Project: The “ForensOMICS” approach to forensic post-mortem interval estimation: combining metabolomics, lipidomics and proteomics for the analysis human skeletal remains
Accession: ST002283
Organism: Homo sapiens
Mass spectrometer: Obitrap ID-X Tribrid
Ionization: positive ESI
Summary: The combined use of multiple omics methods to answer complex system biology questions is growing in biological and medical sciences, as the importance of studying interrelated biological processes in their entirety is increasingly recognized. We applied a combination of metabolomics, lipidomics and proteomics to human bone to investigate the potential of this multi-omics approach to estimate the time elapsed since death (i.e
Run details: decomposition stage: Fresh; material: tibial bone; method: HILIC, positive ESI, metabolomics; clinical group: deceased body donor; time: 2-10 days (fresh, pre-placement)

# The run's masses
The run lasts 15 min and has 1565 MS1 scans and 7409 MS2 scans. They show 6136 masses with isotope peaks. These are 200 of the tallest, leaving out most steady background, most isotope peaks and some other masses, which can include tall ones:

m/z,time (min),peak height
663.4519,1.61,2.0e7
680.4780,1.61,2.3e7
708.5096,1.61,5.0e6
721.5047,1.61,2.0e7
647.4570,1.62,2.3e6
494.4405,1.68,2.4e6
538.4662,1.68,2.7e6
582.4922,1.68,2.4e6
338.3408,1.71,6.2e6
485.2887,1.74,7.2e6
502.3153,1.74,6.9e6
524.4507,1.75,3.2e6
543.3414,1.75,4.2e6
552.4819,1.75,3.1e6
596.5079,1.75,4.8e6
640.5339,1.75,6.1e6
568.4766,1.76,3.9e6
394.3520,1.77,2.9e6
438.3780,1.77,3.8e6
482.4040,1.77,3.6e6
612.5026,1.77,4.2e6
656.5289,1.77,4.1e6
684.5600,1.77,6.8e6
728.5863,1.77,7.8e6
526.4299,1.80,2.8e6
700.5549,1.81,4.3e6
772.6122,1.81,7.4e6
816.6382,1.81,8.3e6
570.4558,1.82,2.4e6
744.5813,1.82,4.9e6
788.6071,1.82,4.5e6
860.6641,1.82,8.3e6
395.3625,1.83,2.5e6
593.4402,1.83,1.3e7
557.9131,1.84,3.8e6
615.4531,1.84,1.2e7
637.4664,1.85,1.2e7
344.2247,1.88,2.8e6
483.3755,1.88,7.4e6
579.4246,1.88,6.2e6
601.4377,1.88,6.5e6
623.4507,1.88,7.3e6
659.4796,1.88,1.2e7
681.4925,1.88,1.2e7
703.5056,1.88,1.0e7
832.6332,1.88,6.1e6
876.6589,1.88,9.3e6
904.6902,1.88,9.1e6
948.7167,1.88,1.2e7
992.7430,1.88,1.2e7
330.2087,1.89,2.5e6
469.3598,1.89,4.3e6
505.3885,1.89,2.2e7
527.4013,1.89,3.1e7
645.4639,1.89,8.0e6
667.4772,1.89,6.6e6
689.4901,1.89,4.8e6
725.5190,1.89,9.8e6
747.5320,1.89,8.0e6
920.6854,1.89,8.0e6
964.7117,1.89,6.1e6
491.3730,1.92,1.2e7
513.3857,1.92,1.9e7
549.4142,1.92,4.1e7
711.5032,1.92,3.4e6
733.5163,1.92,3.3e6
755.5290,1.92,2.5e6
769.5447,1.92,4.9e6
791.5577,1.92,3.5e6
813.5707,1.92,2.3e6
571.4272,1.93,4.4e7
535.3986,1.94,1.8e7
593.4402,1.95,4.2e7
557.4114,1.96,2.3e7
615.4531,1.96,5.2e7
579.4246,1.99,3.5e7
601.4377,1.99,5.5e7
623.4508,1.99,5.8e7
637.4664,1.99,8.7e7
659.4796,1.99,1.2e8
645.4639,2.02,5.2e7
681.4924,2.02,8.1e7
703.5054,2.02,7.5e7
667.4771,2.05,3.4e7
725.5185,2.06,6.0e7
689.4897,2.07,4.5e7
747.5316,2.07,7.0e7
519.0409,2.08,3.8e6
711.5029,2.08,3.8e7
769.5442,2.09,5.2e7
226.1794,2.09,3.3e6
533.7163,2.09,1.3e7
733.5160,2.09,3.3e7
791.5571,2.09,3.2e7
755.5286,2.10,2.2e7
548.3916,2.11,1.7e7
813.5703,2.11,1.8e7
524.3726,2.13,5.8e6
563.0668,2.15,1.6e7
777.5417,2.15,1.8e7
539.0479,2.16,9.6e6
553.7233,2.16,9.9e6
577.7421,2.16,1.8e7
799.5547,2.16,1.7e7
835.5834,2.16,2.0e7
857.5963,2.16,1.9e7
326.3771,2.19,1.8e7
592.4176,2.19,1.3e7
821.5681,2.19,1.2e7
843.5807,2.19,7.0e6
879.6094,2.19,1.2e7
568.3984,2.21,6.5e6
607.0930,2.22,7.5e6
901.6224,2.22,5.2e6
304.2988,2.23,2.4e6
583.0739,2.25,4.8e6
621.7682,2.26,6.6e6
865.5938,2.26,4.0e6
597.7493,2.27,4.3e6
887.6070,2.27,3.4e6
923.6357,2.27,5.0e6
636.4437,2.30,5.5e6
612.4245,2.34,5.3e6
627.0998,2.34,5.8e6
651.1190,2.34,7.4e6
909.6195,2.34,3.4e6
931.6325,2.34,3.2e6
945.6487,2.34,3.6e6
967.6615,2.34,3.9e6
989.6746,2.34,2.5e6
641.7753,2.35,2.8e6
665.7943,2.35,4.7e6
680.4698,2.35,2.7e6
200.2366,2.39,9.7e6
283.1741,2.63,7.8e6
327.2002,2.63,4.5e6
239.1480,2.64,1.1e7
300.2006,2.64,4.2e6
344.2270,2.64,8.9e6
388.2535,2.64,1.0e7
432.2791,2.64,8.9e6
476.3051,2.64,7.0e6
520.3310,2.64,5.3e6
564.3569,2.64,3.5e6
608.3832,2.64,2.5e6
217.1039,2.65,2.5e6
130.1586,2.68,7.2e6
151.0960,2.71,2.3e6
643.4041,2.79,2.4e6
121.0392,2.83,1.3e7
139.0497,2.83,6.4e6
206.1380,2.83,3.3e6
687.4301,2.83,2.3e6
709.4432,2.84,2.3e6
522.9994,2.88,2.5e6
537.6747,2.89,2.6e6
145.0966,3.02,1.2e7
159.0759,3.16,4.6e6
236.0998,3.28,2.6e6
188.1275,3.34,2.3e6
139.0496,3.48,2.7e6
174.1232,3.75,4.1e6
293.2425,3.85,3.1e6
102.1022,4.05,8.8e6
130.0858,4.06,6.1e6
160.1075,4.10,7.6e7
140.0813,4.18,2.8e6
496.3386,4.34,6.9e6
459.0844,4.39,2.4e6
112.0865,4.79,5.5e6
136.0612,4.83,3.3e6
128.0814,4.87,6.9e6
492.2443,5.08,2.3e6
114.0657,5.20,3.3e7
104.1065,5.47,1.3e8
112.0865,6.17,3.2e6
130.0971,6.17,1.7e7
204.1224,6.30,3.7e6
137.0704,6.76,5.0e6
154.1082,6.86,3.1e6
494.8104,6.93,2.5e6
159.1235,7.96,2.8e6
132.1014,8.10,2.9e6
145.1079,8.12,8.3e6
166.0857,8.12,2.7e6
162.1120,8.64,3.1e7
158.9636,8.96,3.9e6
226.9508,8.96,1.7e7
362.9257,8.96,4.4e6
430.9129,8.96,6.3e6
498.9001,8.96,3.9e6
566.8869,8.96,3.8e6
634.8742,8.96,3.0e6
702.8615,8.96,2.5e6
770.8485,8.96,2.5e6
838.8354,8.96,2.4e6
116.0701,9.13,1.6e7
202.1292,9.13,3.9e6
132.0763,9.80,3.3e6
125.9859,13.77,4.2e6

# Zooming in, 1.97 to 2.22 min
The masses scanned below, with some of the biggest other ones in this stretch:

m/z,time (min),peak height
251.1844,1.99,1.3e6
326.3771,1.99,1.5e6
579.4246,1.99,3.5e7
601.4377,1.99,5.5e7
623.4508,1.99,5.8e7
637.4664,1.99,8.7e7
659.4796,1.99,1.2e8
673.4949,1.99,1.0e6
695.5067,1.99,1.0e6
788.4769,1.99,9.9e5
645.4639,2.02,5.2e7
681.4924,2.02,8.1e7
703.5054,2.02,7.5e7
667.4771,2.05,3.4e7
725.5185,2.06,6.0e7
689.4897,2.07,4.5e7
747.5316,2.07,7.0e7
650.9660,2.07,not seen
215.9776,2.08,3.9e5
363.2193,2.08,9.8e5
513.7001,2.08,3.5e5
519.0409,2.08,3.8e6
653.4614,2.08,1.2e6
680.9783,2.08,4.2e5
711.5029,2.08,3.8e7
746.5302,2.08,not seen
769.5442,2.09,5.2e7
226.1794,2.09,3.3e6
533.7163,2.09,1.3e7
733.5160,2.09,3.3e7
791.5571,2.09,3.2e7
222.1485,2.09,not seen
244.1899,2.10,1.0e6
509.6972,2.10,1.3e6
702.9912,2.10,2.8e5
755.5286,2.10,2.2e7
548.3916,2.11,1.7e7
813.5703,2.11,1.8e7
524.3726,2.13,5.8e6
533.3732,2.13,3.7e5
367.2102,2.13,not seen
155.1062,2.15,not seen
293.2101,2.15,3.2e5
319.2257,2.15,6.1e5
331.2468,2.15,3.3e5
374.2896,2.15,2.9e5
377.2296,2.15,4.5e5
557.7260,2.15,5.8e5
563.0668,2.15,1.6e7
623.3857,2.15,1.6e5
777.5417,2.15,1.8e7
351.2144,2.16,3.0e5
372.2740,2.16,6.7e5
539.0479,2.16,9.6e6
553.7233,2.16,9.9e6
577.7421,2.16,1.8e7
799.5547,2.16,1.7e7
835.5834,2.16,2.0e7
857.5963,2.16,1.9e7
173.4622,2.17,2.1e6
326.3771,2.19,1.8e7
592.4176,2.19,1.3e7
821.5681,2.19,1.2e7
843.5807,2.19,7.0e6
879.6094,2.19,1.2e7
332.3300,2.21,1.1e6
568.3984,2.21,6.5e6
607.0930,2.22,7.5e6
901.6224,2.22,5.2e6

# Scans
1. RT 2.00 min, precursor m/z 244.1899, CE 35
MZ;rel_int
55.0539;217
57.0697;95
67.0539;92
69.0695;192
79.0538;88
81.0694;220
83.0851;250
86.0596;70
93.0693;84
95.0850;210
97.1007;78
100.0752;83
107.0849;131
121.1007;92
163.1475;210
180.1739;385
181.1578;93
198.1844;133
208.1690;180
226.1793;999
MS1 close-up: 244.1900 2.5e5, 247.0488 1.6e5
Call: C13H26NO3+; most likely C13H25NO3 as [M+H]+. No structure assigned. (p = 0.97). Class: Fatty Acyls.
Fragment ions:
m/z 55.0539 C4H7+
m/z 57.0697 C4H9+
m/z 67.0539 C5H7+
m/z 69.0695 C5H9+
m/z 79.0538 C6H7+
m/z 81.0694 C6H9+
m/z 83.0851 C6H11+
m/z 86.0596 C4H8NO+
m/z 93.0693 C7H9+
m/z 95.0850 C7H11+
m/z 97.1007 C7H13+
m/z 100.0752 C5H10NO+
m/z 107.0849 C8H11+
m/z 121.1007 C9H13+
m/z 163.1475 C12H19+
m/z 180.1739 C12H22N+ (CH2O2 + H2O lost)
m/z 181.1578 C12H21O+ (CH5NO2 lost)
m/z 198.1844 C12H24NO+ (CH2O2 lost)
m/z 208.1690 C13H22NO+ (2 H2O lost)
m/z 226.1793 C13H24NO2+ (H2O lost)
Ranked candidates for C13H25NO3 [M+H]+:
13-amino-13-oxotridecanoic acid, NC(=O)CCCCCCCCCCCC(=O)O (in silico), p=21%
none of these, p=79%

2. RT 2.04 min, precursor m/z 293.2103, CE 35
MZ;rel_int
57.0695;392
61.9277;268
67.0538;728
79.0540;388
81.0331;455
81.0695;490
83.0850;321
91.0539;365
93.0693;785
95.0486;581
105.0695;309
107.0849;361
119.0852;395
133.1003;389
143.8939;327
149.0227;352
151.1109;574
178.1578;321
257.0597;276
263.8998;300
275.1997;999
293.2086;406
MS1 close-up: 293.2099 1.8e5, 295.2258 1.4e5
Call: The ion is C18H29O3+. (p = 1.00).
Fragment ions:
m/z 57.0695 C4H9+
m/z 67.0538 C5H7+
m/z 79.0540 C6H7+
m/z 81.0331 C5H5O+
m/z 81.0695 C6H9+
m/z 83.0850 C6H11+
m/z 91.0539 C7H7+
m/z 93.0693 C7H9+
m/z 95.0486 C6H7O+
m/z 105.0695 C8H9+
m/z 107.0849 C8H11+
m/z 119.0852 C9H11+
m/z 133.1003 C10H13+
m/z 151.1109 C10H15O+
m/z 275.1997 C18H27O2+ (H2O lost)
m/z 293.2086 C18H29O3+ (precursor)

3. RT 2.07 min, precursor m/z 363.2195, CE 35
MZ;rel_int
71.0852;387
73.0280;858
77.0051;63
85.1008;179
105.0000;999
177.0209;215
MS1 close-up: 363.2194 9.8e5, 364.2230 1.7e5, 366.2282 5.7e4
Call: Best ion formula, uncertain: C18H35O5S+. (p = 0.80).
Fragment ions:
m/z 71.0852 C5H11+
m/z 73.0280 C3H5O2+
m/z 77.0051 C2H5OS+
m/z 85.1008 C6H13+
m/z 105.0000 C3H5O2S+
m/z 177.0209 C6H9O4S+
Ranked candidates for C18H34O5S [M+H]+:
CCCCCCCCCCCCOC(=O)CCS(=O)CCC(=O)O (in silico), p=17%
none of these, p=83%

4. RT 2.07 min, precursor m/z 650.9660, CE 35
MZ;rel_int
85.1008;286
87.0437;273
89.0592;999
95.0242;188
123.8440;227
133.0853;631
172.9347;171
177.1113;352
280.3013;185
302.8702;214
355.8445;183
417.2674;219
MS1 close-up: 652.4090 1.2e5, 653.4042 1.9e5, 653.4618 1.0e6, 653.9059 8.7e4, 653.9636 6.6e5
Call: No confident formula. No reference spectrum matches.

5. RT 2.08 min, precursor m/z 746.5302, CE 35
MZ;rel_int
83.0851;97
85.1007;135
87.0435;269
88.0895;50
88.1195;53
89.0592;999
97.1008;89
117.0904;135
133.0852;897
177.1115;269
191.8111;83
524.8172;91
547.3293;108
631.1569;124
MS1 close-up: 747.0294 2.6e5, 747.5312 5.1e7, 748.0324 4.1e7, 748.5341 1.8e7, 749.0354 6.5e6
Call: Formula candidates: C40H77NO9P+, score 0.77. The first would be C40H76NO9P as [M+H]+. Assuming C40H77NO9P+: peaks explained: 117.0904 C6H13O2+, 97.1008 C7H13+, 87.0435 C4H7O2+, 85.1007 C6H13+, 83.0851 C6H11+. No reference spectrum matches.

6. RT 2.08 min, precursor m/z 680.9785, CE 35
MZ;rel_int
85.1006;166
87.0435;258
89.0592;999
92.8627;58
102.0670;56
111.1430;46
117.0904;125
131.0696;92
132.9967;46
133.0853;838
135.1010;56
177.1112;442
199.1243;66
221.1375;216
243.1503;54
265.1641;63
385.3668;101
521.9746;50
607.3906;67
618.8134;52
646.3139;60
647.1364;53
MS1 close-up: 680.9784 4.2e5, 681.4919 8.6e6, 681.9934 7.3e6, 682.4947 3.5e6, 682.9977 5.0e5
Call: No confident formula. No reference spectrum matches. The spectrum may be mixed.

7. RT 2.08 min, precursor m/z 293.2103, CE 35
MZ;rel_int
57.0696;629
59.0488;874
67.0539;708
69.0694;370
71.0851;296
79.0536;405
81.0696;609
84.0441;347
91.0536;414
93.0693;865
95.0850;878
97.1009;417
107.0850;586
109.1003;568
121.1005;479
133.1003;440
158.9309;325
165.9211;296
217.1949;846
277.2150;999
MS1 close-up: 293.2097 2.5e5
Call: C18H29O3+; most likely C18H28O3 as [M+H]+. No structure assigned. (p = 0.91).
Fragment ions:
m/z 57.0696 C4H9+
m/z 59.0488 C3H7O+
m/z 67.0539 C5H7+
m/z 69.0694 C5H9+
m/z 71.0851 C5H11+
m/z 79.0536 C6H7+
m/z 81.0696 C6H9+
m/z 91.0536 C7H7+
m/z 93.0693 C7H9+
m/z 95.0850 C7H11+
m/z 97.1009 C7H13+
m/z 107.0850 C8H11+
m/z 109.1003 C8H13+
m/z 121.1005 C9H13+
m/z 133.1003 C10H13+
m/z 217.1949 C16H25+ (C2H4O3 lost)

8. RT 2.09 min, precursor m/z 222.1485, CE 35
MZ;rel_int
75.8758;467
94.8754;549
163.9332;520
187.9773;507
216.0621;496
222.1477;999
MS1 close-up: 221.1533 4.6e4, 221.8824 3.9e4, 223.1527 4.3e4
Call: Best ion formula, uncertain: C13H20NO2+. Much of the strong signal is not assigned to this ion.

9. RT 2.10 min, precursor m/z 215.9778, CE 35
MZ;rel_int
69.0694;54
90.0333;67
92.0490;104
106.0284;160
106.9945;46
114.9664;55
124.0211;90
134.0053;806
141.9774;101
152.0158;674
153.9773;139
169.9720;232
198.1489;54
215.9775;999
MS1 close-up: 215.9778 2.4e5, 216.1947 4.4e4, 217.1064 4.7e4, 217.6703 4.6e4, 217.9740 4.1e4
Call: Neutral formula C7H5NO3S2 ([M+H]+); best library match 2-Benzothiazolesulfonic acid, SMILES O=S(=O)(O)c1nc2ccccc2s1. (Organoheterocyclic compounds > Benzothiazoles).
Fragment ions:
m/z 90.0333 C6H4N+
m/z 92.0490 C6H6N+
m/z 106.0284 C6H4NO+
m/z 114.9664 C4H3S2+
m/z 124.0211 C6H6NS+ (CO3S lost)
m/z 134.0053 C7H4NS+ (piece *c1nc2ccccc2s1)
m/z 141.9774 C5H4NS2+ (C2H2O3 lost)
m/z 152.0158 C7H6NOS+ (O2S lost)
m/z 153.9773 C6H4NS2+ (CH2O3 lost)
m/z 169.9720 C6H4NOS2+ (CH2O2 lost)
m/z 215.9775 C7H6NO3S2+ (precursor)

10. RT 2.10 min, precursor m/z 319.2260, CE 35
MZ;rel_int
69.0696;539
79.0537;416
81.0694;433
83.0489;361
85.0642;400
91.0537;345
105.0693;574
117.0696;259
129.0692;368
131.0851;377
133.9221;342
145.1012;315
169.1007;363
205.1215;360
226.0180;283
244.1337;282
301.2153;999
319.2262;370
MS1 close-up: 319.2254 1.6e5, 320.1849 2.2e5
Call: The ion is C20H31O3+. (p = 1.00). Class: Fatty Acyls.
Fragment ions:
m/z 69.0696 C5H9+
m/z 79.0537 C6H7+
m/z 81.0694 C6H9+
m/z 83.0489 C5H7O+
m/z 85.0642 C5H9O+
m/z 91.0537 C7H7+
m/z 105.0693 C8H9+
m/z 117.0696 C9H9+
m/z 129.0692 C10H9+
m/z 131.0851 C10H11+
m/z 145.1012 C11H13+
m/z 169.1007 C13H13+
m/z 205.1215 C13H17O2+
m/z 301.2153 C20H29O2+ (H2O lost)
m/z 319.2262 C20H31O3+ (precursor)

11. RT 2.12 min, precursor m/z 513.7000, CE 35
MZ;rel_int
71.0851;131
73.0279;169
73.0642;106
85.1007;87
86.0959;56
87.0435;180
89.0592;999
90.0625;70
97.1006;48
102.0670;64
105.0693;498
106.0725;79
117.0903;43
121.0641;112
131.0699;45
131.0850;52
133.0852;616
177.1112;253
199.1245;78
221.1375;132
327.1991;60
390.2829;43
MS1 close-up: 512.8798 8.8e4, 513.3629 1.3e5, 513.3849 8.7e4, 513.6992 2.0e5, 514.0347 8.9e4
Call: No confident formula. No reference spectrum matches. The spectrum may be mixed.

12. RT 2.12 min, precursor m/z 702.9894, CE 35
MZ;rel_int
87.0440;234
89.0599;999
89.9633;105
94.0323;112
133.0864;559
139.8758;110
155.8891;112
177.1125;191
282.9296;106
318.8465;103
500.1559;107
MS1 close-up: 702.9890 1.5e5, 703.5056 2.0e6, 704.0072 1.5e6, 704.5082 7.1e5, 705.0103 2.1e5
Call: No confident formula. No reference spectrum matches. The spectrum may be mixed.

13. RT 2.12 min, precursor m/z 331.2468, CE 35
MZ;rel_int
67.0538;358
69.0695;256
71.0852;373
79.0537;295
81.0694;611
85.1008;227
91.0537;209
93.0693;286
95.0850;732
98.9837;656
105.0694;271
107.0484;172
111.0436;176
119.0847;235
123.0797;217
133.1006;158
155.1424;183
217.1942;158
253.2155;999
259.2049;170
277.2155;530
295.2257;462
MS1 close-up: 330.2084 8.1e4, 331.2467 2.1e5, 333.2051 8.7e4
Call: C18H35O5+; most likely C18H34O5 as [M+H]+. No structure assigned. (p = 0.97).
Fragment ions:
m/z 67.0538 C5H7+
m/z 69.0695 C5H9+
m/z 71.0852 C5H11+
m/z 79.0537 C6H7+
m/z 81.0694 C6H9+
m/z 85.1008 C6H13+
m/z 91.0537 C7H7+
m/z 93.0693 C7H9+
m/z 95.0850 C7H11+
m/z 105.0694 C8H9+
m/z 107.0484 C7H7O+
m/z 111.0436 C6H7O2+
m/z 119.0847 C9H11+
m/z 123.0797 C8H11O+
m/z 133.1006 C10H13+
m/z 155.1424 C10H19O+
m/z 217.1942 C16H25+
m/z 253.2155 C16H29O2+ (C2H6O3 lost)
m/z 259.2049 C18H27O+
m/z 277.2155 C18H29O2+ (3 H2O lost)
m/z 295.2257 C18H31O3+ (2 H2O lost)

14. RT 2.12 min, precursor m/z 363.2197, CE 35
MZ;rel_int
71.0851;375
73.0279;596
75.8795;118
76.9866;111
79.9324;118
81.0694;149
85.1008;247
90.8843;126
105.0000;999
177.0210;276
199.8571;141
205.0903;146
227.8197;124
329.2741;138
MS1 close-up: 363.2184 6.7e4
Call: Best ion formula, uncertain: C18H35O5S+. A better scan would help confirm this. (p = 0.77).
Fragment ions:
m/z 71.0851 C5H11+
m/z 73.0279 C3H5O2+
m/z 81.0694 C6H9+
m/z 85.1008 C6H13+
m/z 105.0000 C3H5O2S+
m/z 177.0210 C6H9O4S+
Ranked candidates for C18H34O5S [M+H]+:
CCCCCCCCCCCCOC(=O)CCS(=O)CCC(=O)O (in silico), p=12%
none of these, p=88%

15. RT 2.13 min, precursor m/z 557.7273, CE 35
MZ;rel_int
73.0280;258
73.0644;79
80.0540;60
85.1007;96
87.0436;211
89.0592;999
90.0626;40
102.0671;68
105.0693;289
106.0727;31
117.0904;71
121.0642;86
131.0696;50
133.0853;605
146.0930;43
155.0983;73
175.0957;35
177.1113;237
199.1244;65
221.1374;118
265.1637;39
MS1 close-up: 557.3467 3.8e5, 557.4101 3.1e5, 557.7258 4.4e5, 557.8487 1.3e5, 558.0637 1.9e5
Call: No confident formula. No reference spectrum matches. The spectrum may be mixed.

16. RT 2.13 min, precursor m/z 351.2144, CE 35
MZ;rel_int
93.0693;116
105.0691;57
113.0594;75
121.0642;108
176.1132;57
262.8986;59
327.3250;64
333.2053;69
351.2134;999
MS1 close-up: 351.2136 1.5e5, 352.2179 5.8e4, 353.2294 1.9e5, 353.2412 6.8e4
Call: The ion is C20H31O5+. A better scan would help confirm this. (p = 0.95).
Fragment ions:
m/z 93.0693 C7H9+
m/z 105.0691 C8H9+
m/z 113.0594 C6H9O2+
m/z 121.0642 C8H9O+
m/z 333.2053 C20H29O4+ (H2O lost)
m/z 351.2134 C20H31O5+ (precursor)

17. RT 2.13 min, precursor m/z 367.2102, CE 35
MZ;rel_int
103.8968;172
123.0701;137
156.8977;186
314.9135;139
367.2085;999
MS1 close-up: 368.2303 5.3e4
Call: Best ion formula, uncertain: C20H31O6+. A better scan would help confirm this.

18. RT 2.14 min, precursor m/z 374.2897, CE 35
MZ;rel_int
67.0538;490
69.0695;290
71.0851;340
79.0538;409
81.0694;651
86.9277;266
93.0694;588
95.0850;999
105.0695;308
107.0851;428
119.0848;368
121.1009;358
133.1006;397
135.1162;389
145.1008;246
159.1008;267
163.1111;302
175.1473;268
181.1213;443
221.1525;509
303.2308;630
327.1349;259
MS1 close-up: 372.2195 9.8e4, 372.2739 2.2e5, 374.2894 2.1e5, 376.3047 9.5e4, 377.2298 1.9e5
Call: Best ion formula, uncertain: C20H40NO5+. (p = 0.62).
Fragment ions:
m/z 67.0538 C5H7+
m/z 69.0695 C5H9+
m/z 71.0851 C5H11+
m/z 79.0538 C6H7+
m/z 81.0694 C6H9+
m/z 93.0694 C7H9+
m/z 95.0850 C7H11+
m/z 105.0695 C8H9+
m/z 107.0851 C8H11+
m/z 119.0848 C9H11+
m/z 121.1009 C9H13+
m/z 133.1006 C10H13+
m/z 135.1162 C10H15+
m/z 145.1008 C11H13+
m/z 159.1008 C8H15O3+
m/z 163.1111 C11H15O+
m/z 175.1473 C13H19+
m/z 181.1213 C11H17O2+
m/z 303.2308 C20H31O2+

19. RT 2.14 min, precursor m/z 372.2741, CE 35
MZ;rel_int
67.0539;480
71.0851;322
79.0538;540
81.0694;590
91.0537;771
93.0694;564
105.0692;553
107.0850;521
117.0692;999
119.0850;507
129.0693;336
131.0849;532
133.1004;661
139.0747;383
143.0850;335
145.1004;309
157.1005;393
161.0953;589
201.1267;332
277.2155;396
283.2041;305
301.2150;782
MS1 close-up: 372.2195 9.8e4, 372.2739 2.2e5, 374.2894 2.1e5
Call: C20H38NO5+; most likely C20H34O5 as [M+NH4]+. No structure assigned. (p = 0.94). Class: Fatty Acyls.
Fragment ions:
m/z 67.0539 C5H7+
m/z 71.0851 C5H11+
m/z 79.0538 C6H7+
m/z 81.0694 C6H9+
m/z 91.0537 C7H7+
m/z 93.0694 C7H9+
m/z 105.0692 C8H9+
m/z 107.0850 C8H11+
m/z 117.0692 C9H9+
m/z 119.0850 C9H11+
m/z 129.0693 C10H9+
m/z 131.0849 C10H11+
m/z 133.1004 C10H13+
m/z 139.0747 C8H11O2+
m/z 143.0850 C11H11+
m/z 145.1004 C11H13+
m/z 157.1005 C12H13+
m/z 161.0953 C11H13O+
m/z 201.1267 C14H17O+
m/z 277.2155 C18H29O2+
m/z 283.2041 C20H27O+
m/z 301.2150 C20H29O2+
Ranked candidates for C20H34O5 [M+NH4]+:
13,14-dihydro-15-keto-PGF2alpha (LMFA03010027), CCCCCC(=O)CCC1C(O)CC(O)C1CC=CCCCC(=O)O, p=36%
none of these, p=64%

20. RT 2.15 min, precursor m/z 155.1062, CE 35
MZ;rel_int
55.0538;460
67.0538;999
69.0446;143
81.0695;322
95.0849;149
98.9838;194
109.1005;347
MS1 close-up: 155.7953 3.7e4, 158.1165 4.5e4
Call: The ion is C9H15O2+. (p = 1.00).
Fragment ions:
m/z 55.0538 C4H7+
m/z 67.0538 C5H7+ (C4H8O2 lost)
m/z 81.0695 C6H9+ (C3H6O2 lost)
m/z 95.0849 C7H11+ (C2H4O2 lost)
m/z 109.1005 C8H13+ (CH2O2 lost)

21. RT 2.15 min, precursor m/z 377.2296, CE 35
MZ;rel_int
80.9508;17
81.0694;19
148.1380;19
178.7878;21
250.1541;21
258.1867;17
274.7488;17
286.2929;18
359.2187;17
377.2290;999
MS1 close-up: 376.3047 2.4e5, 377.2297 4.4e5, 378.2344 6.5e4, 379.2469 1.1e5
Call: Appears at about the same time as scan 19, and together they fit one molecule, C20H34O5, as [M+NH4]+ there and [M+Na]+ here. The ion is then C20H34NaO5+.

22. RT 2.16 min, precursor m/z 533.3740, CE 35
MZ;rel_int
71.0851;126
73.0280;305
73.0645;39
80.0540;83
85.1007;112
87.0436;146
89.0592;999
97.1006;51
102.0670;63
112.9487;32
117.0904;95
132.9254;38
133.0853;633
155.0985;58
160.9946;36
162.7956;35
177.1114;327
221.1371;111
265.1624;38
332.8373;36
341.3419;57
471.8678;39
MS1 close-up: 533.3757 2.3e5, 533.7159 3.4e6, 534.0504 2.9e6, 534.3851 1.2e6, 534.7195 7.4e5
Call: No confident formula. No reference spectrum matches. The spectrum may be mixed.

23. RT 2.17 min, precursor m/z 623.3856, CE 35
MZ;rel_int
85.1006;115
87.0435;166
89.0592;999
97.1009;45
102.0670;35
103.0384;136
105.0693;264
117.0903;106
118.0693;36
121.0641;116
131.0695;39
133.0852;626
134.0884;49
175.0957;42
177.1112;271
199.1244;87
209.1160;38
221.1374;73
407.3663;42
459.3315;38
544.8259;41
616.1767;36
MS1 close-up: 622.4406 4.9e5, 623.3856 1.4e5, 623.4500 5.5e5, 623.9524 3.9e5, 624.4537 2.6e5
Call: No confident formula. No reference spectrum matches. The spectrum may be mixed.

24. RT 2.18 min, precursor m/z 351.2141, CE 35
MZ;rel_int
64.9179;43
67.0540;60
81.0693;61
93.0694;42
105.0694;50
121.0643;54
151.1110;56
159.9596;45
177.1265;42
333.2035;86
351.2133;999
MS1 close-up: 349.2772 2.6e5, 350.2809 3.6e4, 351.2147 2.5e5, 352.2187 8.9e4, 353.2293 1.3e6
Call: Best ion formula, uncertain: C20H31O5+. A better scan would help confirm this. (p = 0.84).
Fragment ions:
m/z 67.0540 C5H7+
m/z 81.0693 C6H9+
m/z 93.0694 C7H9+
m/z 105.0694 C8H9+
m/z 121.0643 C8H9O+
m/z 151.1110 C10H15O+
m/z 177.1265 C12H17O+
m/z 333.2035 C20H29O4+ (H2O lost)
m/z 351.2133 C20H31O5+ (precursor)

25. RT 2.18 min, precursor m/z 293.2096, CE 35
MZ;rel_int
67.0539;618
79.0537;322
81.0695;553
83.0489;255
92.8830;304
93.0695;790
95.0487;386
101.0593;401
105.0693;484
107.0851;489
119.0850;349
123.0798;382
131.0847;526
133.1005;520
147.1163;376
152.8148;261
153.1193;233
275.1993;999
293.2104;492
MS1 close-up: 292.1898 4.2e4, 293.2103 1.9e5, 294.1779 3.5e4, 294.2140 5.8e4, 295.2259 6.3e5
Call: The ion is C18H29O3+. (p = 0.99).
Fragment ions:
m/z 67.0539 C5H7+
m/z 79.0537 C6H7+
m/z 81.0695 C6H9+
m/z 83.0489 C5H7O+
m/z 93.0695 C7H9+
m/z 95.0487 C6H7O+
m/z 101.0593 C5H9O2+
m/z 105.0693 C8H9+
m/z 107.0851 C8H11+
m/z 119.0850 C9H11+
m/z 123.0798 C8H11O+
m/z 131.0847 C10H11+
m/z 133.1005 C10H13+
m/z 147.1163 C11H15+
m/z 275.1993 C18H27O2+ (H2O lost)
m/z 293.2104 C18H29O3+ (precursor)

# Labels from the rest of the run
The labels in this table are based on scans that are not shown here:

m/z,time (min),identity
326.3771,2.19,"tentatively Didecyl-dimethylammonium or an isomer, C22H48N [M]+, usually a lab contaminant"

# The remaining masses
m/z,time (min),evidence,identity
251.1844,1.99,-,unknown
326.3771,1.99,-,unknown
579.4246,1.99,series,"probably an ethoxylated polymer, in a series with steps of C2H4O"
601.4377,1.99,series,"probably an ethoxylated polymer, in a series with steps of C2H4O"
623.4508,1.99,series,"probably an ethoxylated polymer, in a series with steps of C2H4O"
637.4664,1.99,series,"probably an ethoxylated polymer, in a series with steps of C2H4O"
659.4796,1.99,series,"probably an ethoxylated polymer, in a series with steps of C2H4O"
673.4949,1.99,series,"probably an ethoxylated polymer, in a series with steps of C2H4O"
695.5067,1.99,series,"probably an ethoxylated polymer, in a series with steps of C2H4O"
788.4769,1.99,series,"probably an ethoxylated polymer, in a series with steps of C2H4O"
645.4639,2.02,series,"probably an ethoxylated polymer, in a series with steps of C2H4O"
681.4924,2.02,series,"probably an ethoxylated polymer, in a series with steps of C2H4O"
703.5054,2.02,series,"probably an ethoxylated polymer, in a series with steps of C2H4O"
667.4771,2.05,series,"probably an ethoxylated polymer, in a series with steps of C2H4O"
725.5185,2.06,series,"probably an ethoxylated polymer, in a series with steps of C2H4O"
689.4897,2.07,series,"probably an ethoxylated polymer, in a series with steps of C2H4O"
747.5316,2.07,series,"probably an ethoxylated polymer, in a series with steps of C2H4O"
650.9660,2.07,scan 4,unknown
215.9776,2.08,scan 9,"putatively 2-Benzothiazolesulfonic acid, C7H5NO3S2 [M+H]+, usually a lab contaminant"
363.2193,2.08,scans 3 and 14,tentatively C18H35O5S+
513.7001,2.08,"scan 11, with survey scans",probably an isotope peak of 513.3647
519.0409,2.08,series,"probably an ethoxylated polymer, in a series with steps of C2H4O"
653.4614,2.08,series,"probably an ethoxylated polymer, in a series with steps of C2H4O"
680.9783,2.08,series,"probably an ethoxylated polymer, in a series with steps of C2H4O"
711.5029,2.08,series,"probably an ethoxylated polymer, in a series with steps of C2H4O"
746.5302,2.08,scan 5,unknown
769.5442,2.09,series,"probably an ethoxylated polymer, in a series with steps of C2H4O"
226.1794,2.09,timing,probably [M+H-H2O]+ of the molecule that gives 244.1899 (C13H25NO3)
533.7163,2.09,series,"probably an ethoxylated polymer, in a series with steps of C2H4O"
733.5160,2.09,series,"probably an ethoxylated polymer, in a series with steps of C2H4O"
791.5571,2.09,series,"probably an ethoxylated polymer, in a series with steps of C2H4O"
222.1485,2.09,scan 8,"tentatively C13H20NO2+ (the spectrum may be mixed) (not in the survey scan, so doubtful)"
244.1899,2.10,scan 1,probably C13H25NO3 [M+H]+
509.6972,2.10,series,"probably an ethoxylated polymer, in a series with steps of C2H4O"
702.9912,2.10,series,"probably an ethoxylated polymer, in a series with steps of C2H4O"
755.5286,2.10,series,"probably an ethoxylated polymer, in a series with steps of C2H4O"
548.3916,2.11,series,"probably an ethoxylated polymer, in a series with steps of C2H4O"
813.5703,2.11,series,"probably an ethoxylated polymer, in a series with steps of C2H4O"
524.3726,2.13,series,"probably an ethoxylated polymer, in a series with steps of C2H4O"
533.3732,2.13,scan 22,unknown
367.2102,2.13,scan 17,"tentatively C20H31O6+ (not in the survey scan, so doubtful)"
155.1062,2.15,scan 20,"C9H15O2+ (not in the survey scan, so doubtful)"
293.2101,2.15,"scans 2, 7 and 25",probably C18H28O3 [M+H]+
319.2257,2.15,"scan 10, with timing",probably [M+H-2H2O]+ of the molecule that gives 372.2740 (C20H34O5)
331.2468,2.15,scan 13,probably C18H34O5 [M+H]+
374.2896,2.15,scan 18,tentatively C20H40NO5+
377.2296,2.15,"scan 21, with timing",probably [M+Na]+ of the molecule that gives 372.2740 (C20H34O5)
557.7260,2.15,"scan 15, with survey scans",probably an isotope peak of 557.3915
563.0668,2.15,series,"probably an ethoxylated polymer, in a series with steps of C2H4O"
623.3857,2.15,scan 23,unknown
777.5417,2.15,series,"probably an ethoxylated polymer, in a series with steps of C2H4O"
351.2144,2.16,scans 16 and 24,probably C20H31O5+
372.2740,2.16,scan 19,probably C20H34O5 [M+NH4]+
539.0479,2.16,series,"probably an ethoxylated polymer, in a series with steps of C2H4O"
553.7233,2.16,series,"probably an ethoxylated polymer, in a series with steps of C2H4O"
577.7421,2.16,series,"probably an ethoxylated polymer, in a series with steps of C2H4O"
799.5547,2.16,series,"probably an ethoxylated polymer, in a series with steps of C2H4O"
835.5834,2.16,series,"probably an ethoxylated polymer, in a series with steps of C2H4O"
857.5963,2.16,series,"probably an ethoxylated polymer, in a series with steps of C2H4O"
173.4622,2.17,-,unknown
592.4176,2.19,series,"probably an ethoxylated polymer, in a series with steps of C2H4O"
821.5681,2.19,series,"probably an ethoxylated polymer, in a series with steps of C2H4O"
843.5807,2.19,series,"probably an ethoxylated polymer, in a series with steps of C2H4O"
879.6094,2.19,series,"probably an ethoxylated polymer, in a series with steps of C2H4O"
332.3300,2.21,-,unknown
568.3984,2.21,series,"probably an ethoxylated polymer, in a series with steps of C2H4O"
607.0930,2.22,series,"probably an ethoxylated polymer, in a series with steps of C2H4O"
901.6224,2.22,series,"probably an ethoxylated polymer, in a series with steps of C2H4O"

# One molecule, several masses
- At 2.10 min, 2 masses probably come from one molecule, C13H25NO3: 244.1899 [M+H]+ and 226.1794 [M+H-H2O]+.
- At 2.16 min, 3 masses probably come from one molecule, C20H34O5: 372.2740 [M+NH4]+, 377.2296 [M+Na]+ and 319.2257 [M+H-2H2O]+.